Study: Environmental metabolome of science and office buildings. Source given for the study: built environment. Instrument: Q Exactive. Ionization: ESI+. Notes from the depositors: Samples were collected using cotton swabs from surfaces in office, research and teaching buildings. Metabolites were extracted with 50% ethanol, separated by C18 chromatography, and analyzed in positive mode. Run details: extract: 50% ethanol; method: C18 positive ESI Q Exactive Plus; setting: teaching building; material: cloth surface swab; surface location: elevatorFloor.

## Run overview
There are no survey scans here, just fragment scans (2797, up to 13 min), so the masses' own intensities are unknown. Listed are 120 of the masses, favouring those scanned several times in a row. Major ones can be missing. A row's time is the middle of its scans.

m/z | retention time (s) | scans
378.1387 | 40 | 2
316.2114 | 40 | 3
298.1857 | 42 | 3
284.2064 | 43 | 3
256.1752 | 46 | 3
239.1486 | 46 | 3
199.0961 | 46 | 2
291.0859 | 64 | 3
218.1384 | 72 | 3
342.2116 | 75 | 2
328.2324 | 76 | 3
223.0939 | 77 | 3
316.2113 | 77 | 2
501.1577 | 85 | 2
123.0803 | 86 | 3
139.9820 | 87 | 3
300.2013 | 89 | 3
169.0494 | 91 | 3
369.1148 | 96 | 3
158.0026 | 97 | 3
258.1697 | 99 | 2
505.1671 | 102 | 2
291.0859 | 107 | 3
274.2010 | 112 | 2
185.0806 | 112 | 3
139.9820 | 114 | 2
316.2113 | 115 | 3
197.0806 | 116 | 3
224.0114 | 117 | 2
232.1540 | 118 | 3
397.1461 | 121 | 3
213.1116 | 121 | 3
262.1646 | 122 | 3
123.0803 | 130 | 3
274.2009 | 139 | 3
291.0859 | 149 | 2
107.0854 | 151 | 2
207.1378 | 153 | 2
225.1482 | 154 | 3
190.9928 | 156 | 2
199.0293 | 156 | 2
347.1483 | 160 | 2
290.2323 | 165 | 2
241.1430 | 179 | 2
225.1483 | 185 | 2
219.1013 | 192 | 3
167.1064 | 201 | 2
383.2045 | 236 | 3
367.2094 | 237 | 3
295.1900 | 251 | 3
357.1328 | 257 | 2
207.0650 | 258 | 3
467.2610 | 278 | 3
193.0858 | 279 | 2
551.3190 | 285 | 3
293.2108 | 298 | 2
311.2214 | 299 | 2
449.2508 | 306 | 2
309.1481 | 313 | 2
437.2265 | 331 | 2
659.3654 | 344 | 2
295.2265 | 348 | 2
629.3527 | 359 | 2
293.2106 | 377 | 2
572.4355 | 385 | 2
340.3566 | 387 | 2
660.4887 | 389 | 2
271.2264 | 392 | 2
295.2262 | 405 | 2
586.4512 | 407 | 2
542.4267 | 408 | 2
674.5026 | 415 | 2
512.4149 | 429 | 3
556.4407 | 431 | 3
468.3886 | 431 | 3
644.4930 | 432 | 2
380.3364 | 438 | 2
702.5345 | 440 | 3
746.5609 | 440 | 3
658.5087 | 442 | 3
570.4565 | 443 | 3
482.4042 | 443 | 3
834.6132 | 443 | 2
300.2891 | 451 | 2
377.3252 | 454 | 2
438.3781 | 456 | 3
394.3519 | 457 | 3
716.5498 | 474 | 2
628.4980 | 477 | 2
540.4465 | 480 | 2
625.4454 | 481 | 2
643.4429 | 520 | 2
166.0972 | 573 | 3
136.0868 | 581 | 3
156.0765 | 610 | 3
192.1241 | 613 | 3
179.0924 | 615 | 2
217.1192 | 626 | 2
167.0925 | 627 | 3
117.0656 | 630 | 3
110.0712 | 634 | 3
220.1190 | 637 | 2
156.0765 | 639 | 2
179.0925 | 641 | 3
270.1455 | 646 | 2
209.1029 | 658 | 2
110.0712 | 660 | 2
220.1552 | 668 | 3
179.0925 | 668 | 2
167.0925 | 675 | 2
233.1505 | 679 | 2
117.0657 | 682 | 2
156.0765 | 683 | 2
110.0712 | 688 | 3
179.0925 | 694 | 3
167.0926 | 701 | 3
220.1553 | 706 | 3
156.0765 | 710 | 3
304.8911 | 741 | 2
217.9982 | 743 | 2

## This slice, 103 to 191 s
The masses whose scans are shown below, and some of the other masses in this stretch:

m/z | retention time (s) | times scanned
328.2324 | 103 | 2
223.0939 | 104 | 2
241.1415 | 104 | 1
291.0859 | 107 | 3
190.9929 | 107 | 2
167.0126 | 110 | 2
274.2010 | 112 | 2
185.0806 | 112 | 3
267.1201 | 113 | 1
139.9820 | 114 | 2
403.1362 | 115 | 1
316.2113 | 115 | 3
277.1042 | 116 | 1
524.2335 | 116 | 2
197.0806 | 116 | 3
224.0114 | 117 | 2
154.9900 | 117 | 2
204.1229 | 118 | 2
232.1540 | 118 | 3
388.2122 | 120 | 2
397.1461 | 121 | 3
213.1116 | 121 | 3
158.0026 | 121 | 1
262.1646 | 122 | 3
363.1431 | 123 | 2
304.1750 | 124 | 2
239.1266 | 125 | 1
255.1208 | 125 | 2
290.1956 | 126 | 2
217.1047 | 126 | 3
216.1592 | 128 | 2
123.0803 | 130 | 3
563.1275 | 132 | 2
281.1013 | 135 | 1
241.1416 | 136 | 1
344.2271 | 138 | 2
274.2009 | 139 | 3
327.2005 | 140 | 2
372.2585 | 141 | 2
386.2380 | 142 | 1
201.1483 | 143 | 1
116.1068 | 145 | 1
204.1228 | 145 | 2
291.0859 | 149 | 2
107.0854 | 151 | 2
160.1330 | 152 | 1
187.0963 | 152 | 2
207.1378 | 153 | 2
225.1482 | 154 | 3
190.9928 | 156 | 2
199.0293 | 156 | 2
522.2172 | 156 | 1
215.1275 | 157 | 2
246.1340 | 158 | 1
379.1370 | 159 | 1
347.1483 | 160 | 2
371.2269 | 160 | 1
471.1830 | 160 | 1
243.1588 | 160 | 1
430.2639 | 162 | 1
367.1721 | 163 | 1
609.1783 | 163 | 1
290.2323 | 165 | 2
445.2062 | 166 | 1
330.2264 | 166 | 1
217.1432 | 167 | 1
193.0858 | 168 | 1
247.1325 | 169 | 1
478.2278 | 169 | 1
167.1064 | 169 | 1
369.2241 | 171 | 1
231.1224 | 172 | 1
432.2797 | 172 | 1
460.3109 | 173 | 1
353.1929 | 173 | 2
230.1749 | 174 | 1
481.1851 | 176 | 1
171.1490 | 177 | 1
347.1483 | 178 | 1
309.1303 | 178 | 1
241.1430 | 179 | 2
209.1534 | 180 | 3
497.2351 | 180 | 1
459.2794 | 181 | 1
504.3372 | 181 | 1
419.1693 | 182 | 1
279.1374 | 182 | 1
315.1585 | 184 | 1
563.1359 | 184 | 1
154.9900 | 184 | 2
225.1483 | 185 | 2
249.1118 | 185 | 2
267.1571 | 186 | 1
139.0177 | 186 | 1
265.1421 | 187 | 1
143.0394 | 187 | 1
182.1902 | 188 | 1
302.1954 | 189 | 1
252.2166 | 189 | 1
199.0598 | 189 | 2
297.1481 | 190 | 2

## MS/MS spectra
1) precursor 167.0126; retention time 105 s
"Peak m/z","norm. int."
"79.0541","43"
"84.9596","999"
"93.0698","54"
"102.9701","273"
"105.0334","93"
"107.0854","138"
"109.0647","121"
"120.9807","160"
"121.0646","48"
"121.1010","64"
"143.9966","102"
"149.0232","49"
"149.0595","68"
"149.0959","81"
Likely inorganic or metal-containing ion. A better scan would help confirm this. Estimated probability 0.78.

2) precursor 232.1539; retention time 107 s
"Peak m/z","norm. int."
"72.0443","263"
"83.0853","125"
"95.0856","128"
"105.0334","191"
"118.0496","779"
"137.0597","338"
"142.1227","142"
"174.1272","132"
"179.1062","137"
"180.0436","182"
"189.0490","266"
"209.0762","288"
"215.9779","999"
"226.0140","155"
Ion formula probably C11H22NO4+.

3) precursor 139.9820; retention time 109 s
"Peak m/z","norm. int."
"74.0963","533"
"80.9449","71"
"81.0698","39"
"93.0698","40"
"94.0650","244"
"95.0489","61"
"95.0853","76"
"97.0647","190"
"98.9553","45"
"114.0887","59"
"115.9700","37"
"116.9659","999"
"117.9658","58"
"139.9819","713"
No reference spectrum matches. No confident formula.

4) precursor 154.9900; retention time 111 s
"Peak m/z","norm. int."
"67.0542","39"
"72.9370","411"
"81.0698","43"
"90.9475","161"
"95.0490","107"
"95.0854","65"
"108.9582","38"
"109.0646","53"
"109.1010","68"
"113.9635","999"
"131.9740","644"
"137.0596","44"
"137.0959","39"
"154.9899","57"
Likely inorganic or metal-containing ion. Estimated probability 0.80.

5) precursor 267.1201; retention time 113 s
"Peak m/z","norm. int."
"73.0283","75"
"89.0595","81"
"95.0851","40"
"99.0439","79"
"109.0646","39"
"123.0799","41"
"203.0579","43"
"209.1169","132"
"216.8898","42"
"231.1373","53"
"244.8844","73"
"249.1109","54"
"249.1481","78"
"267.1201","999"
Likely formula C12H20O5 ([M+Na]+, ion C12H20NaO5+). A better scan would help confirm this. Estimated probability 0.84.
Peak assignments: 267.1201 = precursor | 209.1169 = C12H17O3+ | 123.0799 = C8H11O+ | 109.0646 = C7H9O+ | 99.0439 = C5H7O2+ | 95.0851 = C7H11+ | 89.0595 = C4H9O2+ | 73.0283 = C3H5O2+

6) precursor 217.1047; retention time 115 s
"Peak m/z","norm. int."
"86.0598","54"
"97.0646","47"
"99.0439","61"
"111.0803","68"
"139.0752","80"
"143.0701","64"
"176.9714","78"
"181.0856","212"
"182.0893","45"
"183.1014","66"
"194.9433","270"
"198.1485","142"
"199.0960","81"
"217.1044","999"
Ion formula probably C9H14N4NaO+. A better scan would help confirm this.

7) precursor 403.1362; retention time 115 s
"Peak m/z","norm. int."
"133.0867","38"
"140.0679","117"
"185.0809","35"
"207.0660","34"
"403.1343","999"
Ion formula probably C19H24NaO8+. A better scan would help confirm this.

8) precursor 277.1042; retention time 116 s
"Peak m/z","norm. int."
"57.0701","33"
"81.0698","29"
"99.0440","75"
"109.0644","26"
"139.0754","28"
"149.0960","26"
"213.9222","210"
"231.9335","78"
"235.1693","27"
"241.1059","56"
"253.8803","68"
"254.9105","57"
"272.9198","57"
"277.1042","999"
Ion formula probably C13H18NaO5+. A better scan would help confirm this.

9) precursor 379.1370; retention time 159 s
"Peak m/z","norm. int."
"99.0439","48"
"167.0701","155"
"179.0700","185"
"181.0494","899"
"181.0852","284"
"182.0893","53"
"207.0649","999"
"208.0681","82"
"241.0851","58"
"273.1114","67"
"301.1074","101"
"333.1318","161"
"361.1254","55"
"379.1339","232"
Likely formula C19H22O8 ([M+H]+, ion C19H23O8+). Estimated probability 0.95.
Chance of each structure for C19H22O8 [M+H]+: 0.09 COc1cc(C(=O)C(CO)c2cc(OC)c(O)c(OC)c2)cc(OC)c1O | 0.07 COc1cc(C(=O)C(CO)Oc2c(OC)cccc2OC)cc(OC)c1O | 0.84 other
Peak assignments: 379.1339 = precursor | 333.1318 = C18H21O6+ | 301.1074 = C17H17O5+ | 273.1114 = C16H17O4+ | 241.0851 = C15H13O3+ | 207.0649 = C11H11O4+ | 181.0852 = C10H13O3+ | 181.0494 = C9H9O4+ | 179.0700 = C10H11O3+ | 167.0701 = C9H11O3+ | 99.0439 = C5H7O2+

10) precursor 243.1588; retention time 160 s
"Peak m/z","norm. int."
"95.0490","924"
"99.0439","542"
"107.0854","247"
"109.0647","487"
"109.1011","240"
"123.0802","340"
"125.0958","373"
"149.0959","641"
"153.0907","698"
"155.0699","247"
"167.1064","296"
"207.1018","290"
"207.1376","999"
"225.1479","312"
The ion is C13H23O4+. This ion alone may not settle the call. Estimated probability 0.97.
Peak assignments: 225.1479 = C13H21O3+ | 207.1376 = C13H19O2+ | 167.1064 = C10H15O2+ | 155.0699 = C8H11O3+ | 153.0907 = C9H13O2+ | 149.0959 = C10H13O+ | 125.0958 = C8H13O+ | 123.0802 = C8H11O+ | 109.1011 = C8H13+ | 109.0647 = C7H9O+ | 107.0854 = C8H11+ | 99.0439 = C5H7O2+ | 95.0490 = C6H7O+

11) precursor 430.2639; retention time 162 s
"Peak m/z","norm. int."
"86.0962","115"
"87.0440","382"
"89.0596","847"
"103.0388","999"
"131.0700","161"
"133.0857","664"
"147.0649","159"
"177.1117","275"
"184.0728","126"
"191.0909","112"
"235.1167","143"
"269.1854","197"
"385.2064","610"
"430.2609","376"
Likely formula C18H36O10 ([M+NH4]+, ion C18H40NO10+). Estimated probability 0.92.
Chance of each structure for C18H36O10 [M+NH4]+: 0.35 CCOC(=O)COCCOCCOCCOCCOCCOCCOCCO | 0.13 COC(=O)CCOCCOCCOCCOCCOCCOCCOCCO | 0.52 other
Peak assignments: 430.2609 = precursor | 385.2064 = C16H33O10+ | 235.1167 = C10H19O6+ | 191.0909 = C8H15O5+ | 177.1117 = C8H17O4+ | 147.0649 = C6H11O4+ | 133.0857 = C6H13O3+ | 131.0700 = C6H11O3+ | 103.0388 = C4H7O3+ | 89.0596 = C4H9O2+ | 87.0440 = C4H7O2+

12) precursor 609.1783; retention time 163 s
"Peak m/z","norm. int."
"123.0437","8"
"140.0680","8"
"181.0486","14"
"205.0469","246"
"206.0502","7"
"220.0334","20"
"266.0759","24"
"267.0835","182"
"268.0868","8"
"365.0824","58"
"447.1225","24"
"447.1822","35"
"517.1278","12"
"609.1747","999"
Likely formula C26H34O15 ([M+Na]+, ion C26H34NaO15+). Estimated probability 0.96.
Chance of each structure for C26H34O15 [M+Na]+: 0.31 COc1cc(C(=O)OCC2OC(OC(CO)C(O)c3cc(OC)c(O)c(OC)c3)C(O)C(O)C2O)cc(OC)c1O | 0.11 COc1cc(C(=O)OCC2OC(Oc3c(OC)cc(C(O)C(O)CO)cc3OC)C(O)C(O)C2O)cc(OC)c1O (in silico) | 0.58 other
Peak assignments: 609.1747 = precursor | 267.0835 = C11H16NaO6+ | 205.0469 = C9H10NaO4+ | 181.0486 = C9H9O4+

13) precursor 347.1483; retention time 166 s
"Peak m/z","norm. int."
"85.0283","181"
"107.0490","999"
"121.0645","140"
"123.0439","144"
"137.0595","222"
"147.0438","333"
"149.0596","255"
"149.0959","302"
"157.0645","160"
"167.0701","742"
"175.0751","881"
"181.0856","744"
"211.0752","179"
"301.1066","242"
The ion is C19H23O6+. Estimated probability 1.00.
Peak assignments: 301.1066 = C17H17O5+ | 211.0752 = C14H11O2+ | 181.0856 = C10H13O3+ | 175.0751 = C11H11O2+ | 167.0701 = C9H11O3+ | 157.0645 = C11H9O+ | 149.0959 = C10H13O+ | 149.0596 = C9H9O2+ | 147.0438 = C9H7O2+ | 137.0595 = C8H9O2+ | 123.0439 = C7H7O2+ | 121.0645 = C8H9O+ | 107.0490 = C7H7O+ | 85.0283 = C4H5O2+

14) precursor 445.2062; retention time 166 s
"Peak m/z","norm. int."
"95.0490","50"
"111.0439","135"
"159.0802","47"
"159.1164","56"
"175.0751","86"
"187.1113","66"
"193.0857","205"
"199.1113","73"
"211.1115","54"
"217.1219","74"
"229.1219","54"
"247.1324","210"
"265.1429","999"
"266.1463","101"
[M+H]+ of C21H32O10; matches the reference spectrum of CC(C=CC1(O)C2(C)COC1(C)CC(OC1OC(CO)C(O)C(O)C1O)C2)=CC(=O)O. Stereochemistry is not determined.
Peak assignments: 265.1429 = C15H21O4+ | 247.1324 = C15H19O3+ | 229.1219 = C15H17O2+ | 217.1219 = C14H17O2+ | 211.1115 = C15H15O+ | 199.1113 = C14H15O+ | 193.0857 = C11H13O3+ | 187.1113 = C13H15O+ | 175.0751 = C11H11O2+ | 159.1164 = C12H15+ | 159.0802 = C11H11O+ | 111.0439 = C6H7O2+ | 95.0490 = C6H7O+

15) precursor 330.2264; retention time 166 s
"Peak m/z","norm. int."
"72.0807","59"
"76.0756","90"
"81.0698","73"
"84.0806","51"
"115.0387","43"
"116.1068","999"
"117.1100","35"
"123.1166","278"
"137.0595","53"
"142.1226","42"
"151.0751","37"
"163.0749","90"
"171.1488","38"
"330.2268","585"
Likely formula C17H31NO5 ([M+H]+, ion C17H32NO5+). Estimated probability 0.93.
Chance of each structure for C17H31NO5 [M+H]+: 0.09 COCCN1C(C)(C)CC(OC(=O)CCCC(=O)O)CC1(C)C (in silico) | 0.06 COCCN1C(C)(C)CC(OC(=O)CCC(=O)OC)CC1(C)C (in silico) | 0.85 other
Peak assignments: 330.2268 = precursor | 163.0749 = C10H11O2+ | 142.1226 = C8H16NO+ | 137.0595 = C8H9O2+ | 123.1166 = C9H15+ | 116.1068 = C6H14NO+ | 115.0387 = C5H7O3+ | 84.0806 = C5H10N+ | 81.0698 = C6H9+ | 76.0756 = C3H10NO+ | 72.0807 = C4H10N+

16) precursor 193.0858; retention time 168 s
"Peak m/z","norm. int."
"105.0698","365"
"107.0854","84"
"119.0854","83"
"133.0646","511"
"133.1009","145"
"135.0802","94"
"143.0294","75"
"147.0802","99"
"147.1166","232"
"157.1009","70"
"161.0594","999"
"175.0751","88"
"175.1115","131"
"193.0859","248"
The ion is C11H13O3+. Estimated probability 1.00.
Peak assignments: 193.0859 = precursor | 175.0751 = C11H11O2+ | 161.0594 = C10H9O2+ | 147.0802 = C10H11O+ | 135.0802 = C9H11O+ | 133.0646 = C9H9O+ | 119.0854 = C9H11+ | 107.0854 = C8H11+ | 105.0698 = C8H9+

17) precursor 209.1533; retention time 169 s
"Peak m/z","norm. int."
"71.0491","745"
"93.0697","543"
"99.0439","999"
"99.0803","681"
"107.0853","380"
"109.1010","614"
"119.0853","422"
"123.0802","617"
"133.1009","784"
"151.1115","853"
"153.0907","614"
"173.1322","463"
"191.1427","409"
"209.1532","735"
The ion is C13H21O2+. Estimated probability 1.00.
Peak assignments: 209.1532 = precursor | 191.1427 = C13H19O+ | 173.1322 = C13H17+ | 153.0907 = C9H13O2+ | 151.1115 = C10H15O+ | 133.1009 = C10H13+ | 123.0802 = C8H11O+ | 119.0853 = C9H11+ | 109.1010 = C8H13+ | 107.0853 = C8H11+ | 99.0803 = C6H11O+ | 99.0439 = C5H7O2+ | 93.0697 = C7H9+ | 71.0491 = C4H7O+

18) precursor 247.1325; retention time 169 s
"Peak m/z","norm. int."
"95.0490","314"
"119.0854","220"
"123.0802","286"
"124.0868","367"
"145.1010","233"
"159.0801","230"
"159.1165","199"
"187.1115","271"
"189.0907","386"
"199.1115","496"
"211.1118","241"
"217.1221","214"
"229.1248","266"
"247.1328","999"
The ion is C15H19O3+. Estimated probability 1.00.
Peak assignments: 247.1328 = precursor | 217.1221 = C14H17O2+ | 211.1118 = C15H15O+ | 199.1115 = C14H15O+ | 189.0907 = C12H13O2+ | 187.1115 = C13H15O+ | 159.1165 = C12H15+ | 159.0801 = C11H11O+ | 145.1010 = C11H13+ | 123.0802 = C8H11O+ | 119.0854 = C9H11+ | 95.0490 = C6H7O+

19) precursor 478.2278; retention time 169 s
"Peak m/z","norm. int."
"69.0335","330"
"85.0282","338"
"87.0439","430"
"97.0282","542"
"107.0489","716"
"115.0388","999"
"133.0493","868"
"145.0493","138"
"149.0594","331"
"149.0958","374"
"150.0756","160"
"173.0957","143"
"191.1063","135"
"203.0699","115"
[M+NH4]+ of C21H32O11; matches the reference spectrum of CC(CCc1ccc(O)cc1)OC1OC(COC2OCC(O)(CO)C2O)C(O)C(O)C1O. Stereochemistry is not determined.
Peak assignments: 203.0699 = C12H11O3+ | 191.1063 = C12H15O2+ | 173.0957 = C12H13O+ | 150.0756 = C5H12NO4+ | 149.0958 = C10H13O+ | 149.0594 = C9H9O2+ | 145.0493 = C6H9O4+ | 133.0493 = C5H9O4+ | 115.0388 = C5H7O3+ | 107.0489 = C7H7O+ | 97.0282 = C5H5O2+ | 87.0439 = C4H7O2+ | 85.0282 = C4H5O2+ | 69.0335 = C4H5O+

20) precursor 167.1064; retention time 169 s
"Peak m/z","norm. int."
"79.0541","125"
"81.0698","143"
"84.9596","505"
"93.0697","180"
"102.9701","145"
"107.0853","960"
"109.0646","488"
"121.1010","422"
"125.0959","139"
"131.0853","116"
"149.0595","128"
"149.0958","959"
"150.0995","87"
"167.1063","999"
The ion is C10H15O2+. Estimated probability 1.00.
Peak assignments: 167.1063 = precursor | 149.0958 = C10H13O+ | 131.0853 = C10H11+ | 125.0959 = C8H13O+ | 121.1010 = C9H13+ | 109.0646 = C7H9O+ | 107.0853 = C8H11+ | 93.0697 = C7H9+ | 81.0698 = C6H9+ | 79.0541 = C6H7+

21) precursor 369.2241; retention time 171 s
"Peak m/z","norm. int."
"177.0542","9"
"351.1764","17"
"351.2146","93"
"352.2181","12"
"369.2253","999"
Likely formula C18H34O6 ([M+Na]+, ion C18H34NaO6+). Estimated probability 0.97.
Peak assignments: 369.2253 = precursor | 351.2146 = C18H32NaO5+

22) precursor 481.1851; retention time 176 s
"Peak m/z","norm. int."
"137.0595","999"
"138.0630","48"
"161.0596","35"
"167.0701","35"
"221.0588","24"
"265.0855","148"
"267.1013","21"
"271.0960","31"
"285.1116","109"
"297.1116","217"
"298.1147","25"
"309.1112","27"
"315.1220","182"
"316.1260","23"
Ion formula probably C27H29O8+. Estimated probability 0.86.
Peak assignments: 315.1220 = C18H19O5+ | 297.1116 = C18H17O4+ | 285.1116 = C17H17O4+ | 265.0855 = C17H13O3+ | 137.0595 = C8H9O2+

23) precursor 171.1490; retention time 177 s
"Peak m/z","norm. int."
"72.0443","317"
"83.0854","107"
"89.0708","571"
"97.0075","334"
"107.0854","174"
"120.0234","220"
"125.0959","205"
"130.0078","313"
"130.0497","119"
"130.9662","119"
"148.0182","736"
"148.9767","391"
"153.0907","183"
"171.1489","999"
The ion is C9H19N2O+. A better scan would help confirm this.

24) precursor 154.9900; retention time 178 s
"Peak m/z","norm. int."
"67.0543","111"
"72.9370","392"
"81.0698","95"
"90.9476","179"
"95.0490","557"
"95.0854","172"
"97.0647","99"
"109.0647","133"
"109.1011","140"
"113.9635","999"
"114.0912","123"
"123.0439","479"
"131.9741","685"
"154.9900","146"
Probably not a sample metabolite as such: iron adduct ion, FeC4H7N2O+. Estimated probability 0.89.

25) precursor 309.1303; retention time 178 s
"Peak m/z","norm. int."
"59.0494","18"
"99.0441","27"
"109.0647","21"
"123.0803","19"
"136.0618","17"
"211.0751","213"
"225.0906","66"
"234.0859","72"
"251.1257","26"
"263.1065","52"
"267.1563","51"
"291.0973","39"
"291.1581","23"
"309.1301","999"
The ion is C14H22NaO6+. A better scan would help confirm this.

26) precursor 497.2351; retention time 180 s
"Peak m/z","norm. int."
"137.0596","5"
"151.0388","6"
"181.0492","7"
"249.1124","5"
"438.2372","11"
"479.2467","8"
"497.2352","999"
The ion is C20H42KO11+. Estimated probability 0.93. Likely class: Organooxygen compounds. This ion alone may not settle the call.
Peak assignments: 497.2352 = precursor | 249.1124 = C14H17O4+ | 181.0492 = C9H9O4+ | 151.0388 = C8H7O3+ | 137.0596 = C8H9O2+

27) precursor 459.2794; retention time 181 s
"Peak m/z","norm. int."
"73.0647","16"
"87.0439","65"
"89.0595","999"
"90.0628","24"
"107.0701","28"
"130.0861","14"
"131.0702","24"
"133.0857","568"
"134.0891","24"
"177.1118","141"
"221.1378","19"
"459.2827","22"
Tentative: decaethylene glycol (C20H42O11, [M+H]+), OCCOCCOCCOCCOCCOCCOCCOCCOCCOCCO, or a close isomer.
Peak assignments: 459.2827 = precursor | 221.1378 = C10H21O5+ | 177.1118 = C8H17O4+ | 133.0857 = C6H13O3+ | 131.0702 = C6H11O3+ | 107.0701 = C4H11O3+ | 89.0595 = C4H9O2+ | 87.0439 = C4H7O2+

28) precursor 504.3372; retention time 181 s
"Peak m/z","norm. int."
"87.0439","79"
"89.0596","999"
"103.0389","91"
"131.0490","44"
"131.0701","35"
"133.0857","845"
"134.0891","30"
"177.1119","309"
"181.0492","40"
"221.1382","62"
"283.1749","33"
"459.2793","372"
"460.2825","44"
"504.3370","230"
Tentatively CCOCCOCCOCCOCCOCCOCCOCCOCCOCCOCCO (C22H46O11, [M+NH4]+). Estimated probability 0.63.
Chance of each structure for C22H46O11 [M+NH4]+: 0.63 CCOCCOCCOCCOCCOCCOCCOCCOCCOCCOCCO | 0.03 OCCOCCOCCOCCOCCCCOCCOCCOCCOCCOCCO | 0.34 other
Peak assignments: 504.3370 = precursor | 459.2793 = C20H43O11+ | 221.1382 = C10H21O5+ | 181.0492 = C9H9O4+ | 177.1119 = C8H17O4+ | 133.0857 = C6H13O3+ | 131.0490 = C9H7O+ | 103.0389 = C4H7O3+ | 89.0596 = C4H9O2+ | 87.0439 = C4H7O2+

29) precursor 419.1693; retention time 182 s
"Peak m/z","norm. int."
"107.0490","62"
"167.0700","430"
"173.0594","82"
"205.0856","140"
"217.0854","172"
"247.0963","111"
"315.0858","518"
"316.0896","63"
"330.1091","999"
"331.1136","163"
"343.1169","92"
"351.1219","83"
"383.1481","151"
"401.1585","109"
[M+H]+ of C22H26O8; probably syringaresinol, COc1cc(C2OCC3C(c4cc(OC)c(O)c(OC)c4)OCC23)cc(OC)c1O or a near isomer. Estimated probability 0.80.
Chance of each structure for C22H26O8 [M+H]+: 0.43 syringaresinol, COc1cc(C2OCC3C(c4cc(OC)c(O)c(OC)c4)OCC23)cc(OC)c1O | 0.57 other
Peak assignments: 401.1585 = C22H25O7+ | 383.1481 = C22H23O6+ | 351.1219 = C21H19O5+ | 343.1169 = C19H19O6+ | 330.1091 = C18H18O6+• | 315.0858 = C17H15O6+ | 247.0963 = C14H15O4+ | 217.0854 = C13H13O3+ | 205.0856 = C12H13O3+ | 173.0594 = C11H9O2+ | 167.0700 = C9H11O3+ | 107.0490 = C7H7O+

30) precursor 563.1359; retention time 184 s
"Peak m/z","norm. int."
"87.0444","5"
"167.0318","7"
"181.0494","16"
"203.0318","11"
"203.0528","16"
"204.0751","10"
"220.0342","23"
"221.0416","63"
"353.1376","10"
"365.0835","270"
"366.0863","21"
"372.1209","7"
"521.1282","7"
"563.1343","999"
Tentatively COc1cc(C(=O)OCC2OC(Oc3c(OC)cc(C(=O)O)cc3OC)C(O)C(O)C2O)cc(OC)c1O or a related isomer (C24H28O14, [M+Na]+). Estimated probability 0.52.
Chance of each structure for C24H28O14 [M+Na]+: 0.38 COc1cc(C(=O)OCC2OC(Oc3c(OC)cc(C(=O)O)cc3OC)C(O)C(O)C2O)cc(OC)c1O | 0.21 COc1cc(C(=O)OCC2OC(OC(=O)c3cc(OC)c(O)c(OC)c3)C(O)C(O)C2O)cc(OC)c1O | 0.41 other
Peak assignments: 563.1343 = precursor | 365.0835 = C15H18NaO9+ | 221.0416 = C9H10NaO5+ | 203.0528 = C6H12NaO6+ | 203.0318 = C9H8NaO4+ | 181.0494 = C9H9O4+

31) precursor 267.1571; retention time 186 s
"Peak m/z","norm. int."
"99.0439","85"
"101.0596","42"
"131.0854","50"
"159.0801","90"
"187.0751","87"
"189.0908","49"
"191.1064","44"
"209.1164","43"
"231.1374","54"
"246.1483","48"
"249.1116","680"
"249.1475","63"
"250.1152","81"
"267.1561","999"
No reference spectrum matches. No confident formula. By mass alone: 131.0854 C10H11+, 101.0596 C5H9O2+, 99.0439 C5H7O2+.

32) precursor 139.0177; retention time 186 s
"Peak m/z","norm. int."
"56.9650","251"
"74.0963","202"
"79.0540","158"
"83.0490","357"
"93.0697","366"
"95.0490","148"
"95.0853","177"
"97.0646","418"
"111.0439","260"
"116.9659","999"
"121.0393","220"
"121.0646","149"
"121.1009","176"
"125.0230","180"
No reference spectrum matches. No confident formula.

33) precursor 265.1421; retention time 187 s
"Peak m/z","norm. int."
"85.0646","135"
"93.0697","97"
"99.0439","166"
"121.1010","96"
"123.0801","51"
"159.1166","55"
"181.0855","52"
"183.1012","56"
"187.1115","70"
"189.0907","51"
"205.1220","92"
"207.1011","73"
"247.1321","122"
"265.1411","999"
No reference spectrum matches. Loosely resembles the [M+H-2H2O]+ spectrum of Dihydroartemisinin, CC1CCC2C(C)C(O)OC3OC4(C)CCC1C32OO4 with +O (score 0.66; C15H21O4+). Tentative formulas, best first: C15H21O4+, score 0.90. Under C15H21O4+: fragments: 247.1321 C15H19O3+, 207.1011 C12H15O3+, 205.1220 C13H17O2+, 189.0907 C12H13O2+, 187.1115 C13H15O+, 183.1012 C10H15O3+, 181.0855 C10H13O3+, 159.1166 C12H15+, 123.0801 C8H11O+, 121.1010 C9H13+, 99.0439 C5H7O2+, 93.0697 C7H9+, 85.0646 C5H9O+. Losses from the precursor: H2O to 247.1321, C2H4O2 to 205.1220.

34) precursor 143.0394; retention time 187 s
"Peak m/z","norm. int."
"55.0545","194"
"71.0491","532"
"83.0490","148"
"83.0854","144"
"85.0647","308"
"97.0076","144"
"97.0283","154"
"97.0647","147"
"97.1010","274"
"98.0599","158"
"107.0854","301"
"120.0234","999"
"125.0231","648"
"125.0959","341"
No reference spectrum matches. No confident formula. By mass alone: 98.0599 C5H8NO+, 97.0647 C6H9O+, 83.0490 C5H7O+, 71.0491 C4H7O+.

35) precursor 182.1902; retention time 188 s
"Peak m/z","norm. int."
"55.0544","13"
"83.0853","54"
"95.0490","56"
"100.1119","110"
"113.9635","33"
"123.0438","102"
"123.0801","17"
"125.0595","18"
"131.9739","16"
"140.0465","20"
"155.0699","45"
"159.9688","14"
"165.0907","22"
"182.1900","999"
Ion formula probably C12H24N+.

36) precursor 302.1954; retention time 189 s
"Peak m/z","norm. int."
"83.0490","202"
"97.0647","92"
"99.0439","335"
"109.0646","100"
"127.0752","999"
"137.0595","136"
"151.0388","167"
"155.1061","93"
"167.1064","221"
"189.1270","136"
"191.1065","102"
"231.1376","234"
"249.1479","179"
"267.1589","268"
Likely formula C15H24O5 ([M+NH4]+, ion C15H28NO5+). Estimated probability 0.76.
Peak assignments: 267.1589 = C15H23O4+ | 249.1479 = C15H21O3+ | 231.1376 = C15H19O2+ | 191.1065 = C12H15O2+ | 189.1270 = C13H17O+ | 167.1064 = C10H15O2+ | 155.1061 = C9H15O2+ | 151.0388 = C8H7O3+ | 137.0595 = C8H9O2+ | 127.0752 = C7H11O2+ | 109.0646 = C7H9O+ | 99.0439 = C5H7O2+ | 97.0647 = C6H9O+ | 83.0490 = C5H7O+

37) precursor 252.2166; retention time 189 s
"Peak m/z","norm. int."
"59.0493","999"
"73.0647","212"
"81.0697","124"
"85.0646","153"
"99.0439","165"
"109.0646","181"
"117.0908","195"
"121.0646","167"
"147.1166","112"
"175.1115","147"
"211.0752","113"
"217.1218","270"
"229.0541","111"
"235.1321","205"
Likely formula C12H26O4 ([M+NH4]+, ion C12H30NO4+). A better scan would help confirm this. Estimated probability 0.86.
Peak assignments: 117.0908 = C6H13O2+ | 109.0646 = C7H9O+ | 99.0439 = C5H7O2+ | 85.0646 = C5H9O+ | 81.0697 = C6H9+ | 73.0647 = C4H9O+ | 59.0493 = C3H7O+

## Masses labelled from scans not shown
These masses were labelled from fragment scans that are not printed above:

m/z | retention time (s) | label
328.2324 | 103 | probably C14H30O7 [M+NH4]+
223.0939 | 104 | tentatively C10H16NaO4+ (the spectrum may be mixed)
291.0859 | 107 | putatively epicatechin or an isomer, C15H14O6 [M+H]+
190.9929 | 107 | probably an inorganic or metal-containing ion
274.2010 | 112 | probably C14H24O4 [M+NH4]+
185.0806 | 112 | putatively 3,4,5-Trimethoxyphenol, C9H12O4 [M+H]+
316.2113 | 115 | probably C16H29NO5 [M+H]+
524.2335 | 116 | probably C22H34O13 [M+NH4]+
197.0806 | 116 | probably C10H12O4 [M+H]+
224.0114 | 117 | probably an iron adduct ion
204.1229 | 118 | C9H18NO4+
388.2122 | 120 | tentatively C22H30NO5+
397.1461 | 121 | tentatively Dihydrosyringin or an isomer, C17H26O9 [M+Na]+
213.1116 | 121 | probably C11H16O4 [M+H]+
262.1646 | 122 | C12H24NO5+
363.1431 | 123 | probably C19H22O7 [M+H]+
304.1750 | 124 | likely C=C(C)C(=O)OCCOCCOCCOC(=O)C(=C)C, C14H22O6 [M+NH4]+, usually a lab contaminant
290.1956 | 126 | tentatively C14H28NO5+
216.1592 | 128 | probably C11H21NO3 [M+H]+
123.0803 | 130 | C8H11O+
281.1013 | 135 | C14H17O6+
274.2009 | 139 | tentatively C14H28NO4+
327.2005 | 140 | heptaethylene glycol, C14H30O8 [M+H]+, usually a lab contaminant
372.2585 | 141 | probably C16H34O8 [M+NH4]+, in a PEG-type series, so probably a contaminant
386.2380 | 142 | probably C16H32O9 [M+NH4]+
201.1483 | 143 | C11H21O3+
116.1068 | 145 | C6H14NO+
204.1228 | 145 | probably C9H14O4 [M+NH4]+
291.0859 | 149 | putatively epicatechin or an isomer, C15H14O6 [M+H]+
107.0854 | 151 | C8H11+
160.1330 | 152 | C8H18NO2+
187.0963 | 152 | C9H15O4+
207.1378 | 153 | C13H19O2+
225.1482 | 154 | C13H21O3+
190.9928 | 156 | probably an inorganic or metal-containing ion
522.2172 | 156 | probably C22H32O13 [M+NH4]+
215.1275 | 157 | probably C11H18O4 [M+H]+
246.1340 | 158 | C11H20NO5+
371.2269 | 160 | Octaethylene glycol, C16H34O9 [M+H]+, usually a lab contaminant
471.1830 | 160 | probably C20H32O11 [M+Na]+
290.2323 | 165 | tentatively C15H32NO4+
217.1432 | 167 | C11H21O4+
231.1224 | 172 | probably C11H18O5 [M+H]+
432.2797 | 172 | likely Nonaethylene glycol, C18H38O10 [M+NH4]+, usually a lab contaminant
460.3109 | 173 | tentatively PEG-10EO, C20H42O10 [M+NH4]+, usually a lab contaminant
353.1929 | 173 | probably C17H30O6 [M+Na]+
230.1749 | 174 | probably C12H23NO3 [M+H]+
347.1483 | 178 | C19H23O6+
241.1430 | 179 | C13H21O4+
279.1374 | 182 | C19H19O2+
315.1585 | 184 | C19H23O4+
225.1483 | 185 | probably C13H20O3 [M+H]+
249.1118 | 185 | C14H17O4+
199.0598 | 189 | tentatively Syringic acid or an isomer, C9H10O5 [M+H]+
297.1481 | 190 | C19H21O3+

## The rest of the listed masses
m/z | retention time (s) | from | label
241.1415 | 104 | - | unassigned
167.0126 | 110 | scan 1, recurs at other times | probably an inorganic or metal-containing ion (perhaps background, or a peak's tail)
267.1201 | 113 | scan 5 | probably C12H20O5 [M+Na]+
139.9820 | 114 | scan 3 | unassigned
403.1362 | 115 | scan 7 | tentatively C19H24NaO8+
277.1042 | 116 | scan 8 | tentatively C13H18NaO5+
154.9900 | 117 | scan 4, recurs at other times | probably an inorganic or metal-containing ion (perhaps background, or a peak's tail)
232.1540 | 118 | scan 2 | tentatively C11H22NO4+
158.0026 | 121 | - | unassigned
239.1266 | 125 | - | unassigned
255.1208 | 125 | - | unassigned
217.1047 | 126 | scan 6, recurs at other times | tentatively C9H14N4NaO+ (perhaps background, or a peak's tail)
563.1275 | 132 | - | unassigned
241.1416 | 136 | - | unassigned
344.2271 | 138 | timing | probably [M+NH4]+ of the molecule that gives 327.2005 (heptaethylene glycol), usually a lab contaminant
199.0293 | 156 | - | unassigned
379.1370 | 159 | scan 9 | probably C19H22O8 [M+H]+
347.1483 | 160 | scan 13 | C19H23O6+
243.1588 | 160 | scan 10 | probably C13H23O4+
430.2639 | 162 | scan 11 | probably C18H36O10 [M+NH4]+
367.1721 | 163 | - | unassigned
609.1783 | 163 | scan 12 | probably C26H34O15 [M+Na]+
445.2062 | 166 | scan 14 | putatively CC(C=CC1(O)C2(C)COC1(C)CC(OC1OC(CO)C(O)C(O)C1O)C2)=CC(=O)O or an isomer, C21H32O10 [M+H]+
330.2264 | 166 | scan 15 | probably C17H31NO5 [M+H]+
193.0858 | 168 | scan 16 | C11H13O3+
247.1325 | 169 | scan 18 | C15H19O3+
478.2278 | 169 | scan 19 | putatively CC(CCc1ccc(O)cc1)OC1OC(COC2OCC(O)(CO)C2O)C(O)C(O)C1O or an isomer, C21H32O11 [M+NH4]+
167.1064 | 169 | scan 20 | C10H15O2+
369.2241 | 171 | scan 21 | probably C18H34O6 [M+Na]+
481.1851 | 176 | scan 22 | tentatively C27H29O8+
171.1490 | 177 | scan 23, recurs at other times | probably C9H19N2O+ (perhaps background, or a peak's tail)
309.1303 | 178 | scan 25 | probably C14H22NaO6+
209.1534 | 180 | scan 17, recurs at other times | C13H21O2+ (perhaps background, or a peak's tail)
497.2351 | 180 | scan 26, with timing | probably [M+K]+ of the molecule that gives 459.2794 (tentatively decaethylene glycol or an isomer), usually a lab contaminant
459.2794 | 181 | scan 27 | tentatively decaethylene glycol or an isomer, C20H42O11 [M+H]+, usually a lab contaminant
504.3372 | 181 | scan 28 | tentatively CCOCCOCCOCCOCCOCCOCCOCCOCCOCCOCCO, C22H46O11 [M+NH4]+, usually a lab contaminant
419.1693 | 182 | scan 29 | likely syringaresinol or an isomer, C22H26O8 [M+H]+
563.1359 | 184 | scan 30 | tentatively COc1cc(C(=O)OCC2OC(Oc3c(OC)cc(C(=O)O)cc3OC)C(O)C(O)C2O)cc(OC)c1O or an isomer, C24H28O14 [M+Na]+
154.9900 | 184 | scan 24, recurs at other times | probably an iron adduct ion (perhaps background, or a peak's tail)
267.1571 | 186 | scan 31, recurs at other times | unassigned (perhaps background, or a peak's tail)
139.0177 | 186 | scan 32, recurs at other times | unassigned (perhaps background, or a peak's tail)
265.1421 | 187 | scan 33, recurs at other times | unassigned (perhaps background, or a peak's tail)
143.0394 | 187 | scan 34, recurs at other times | unassigned (perhaps background, or a peak's tail)
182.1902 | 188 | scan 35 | tentatively C12H24N+
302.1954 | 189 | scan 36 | probably C15H24O5 [M+NH4]+
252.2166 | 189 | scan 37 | probably C12H26O4 [M+NH4]+

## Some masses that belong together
- At 140 s, 2 masses probably come from one molecule, heptaethylene glycol (C14H30O8), usually a lab contaminant: 327.2005 [M+H]+ and 344.2271 [M+NH4]+.
- At 181 s, 2 masses probably come from one molecule, tentatively decaethylene glycol or an isomer (C20H42O11), usually a lab contaminant: 459.2794 [M+H]+ and 497.2351 [M+K]+.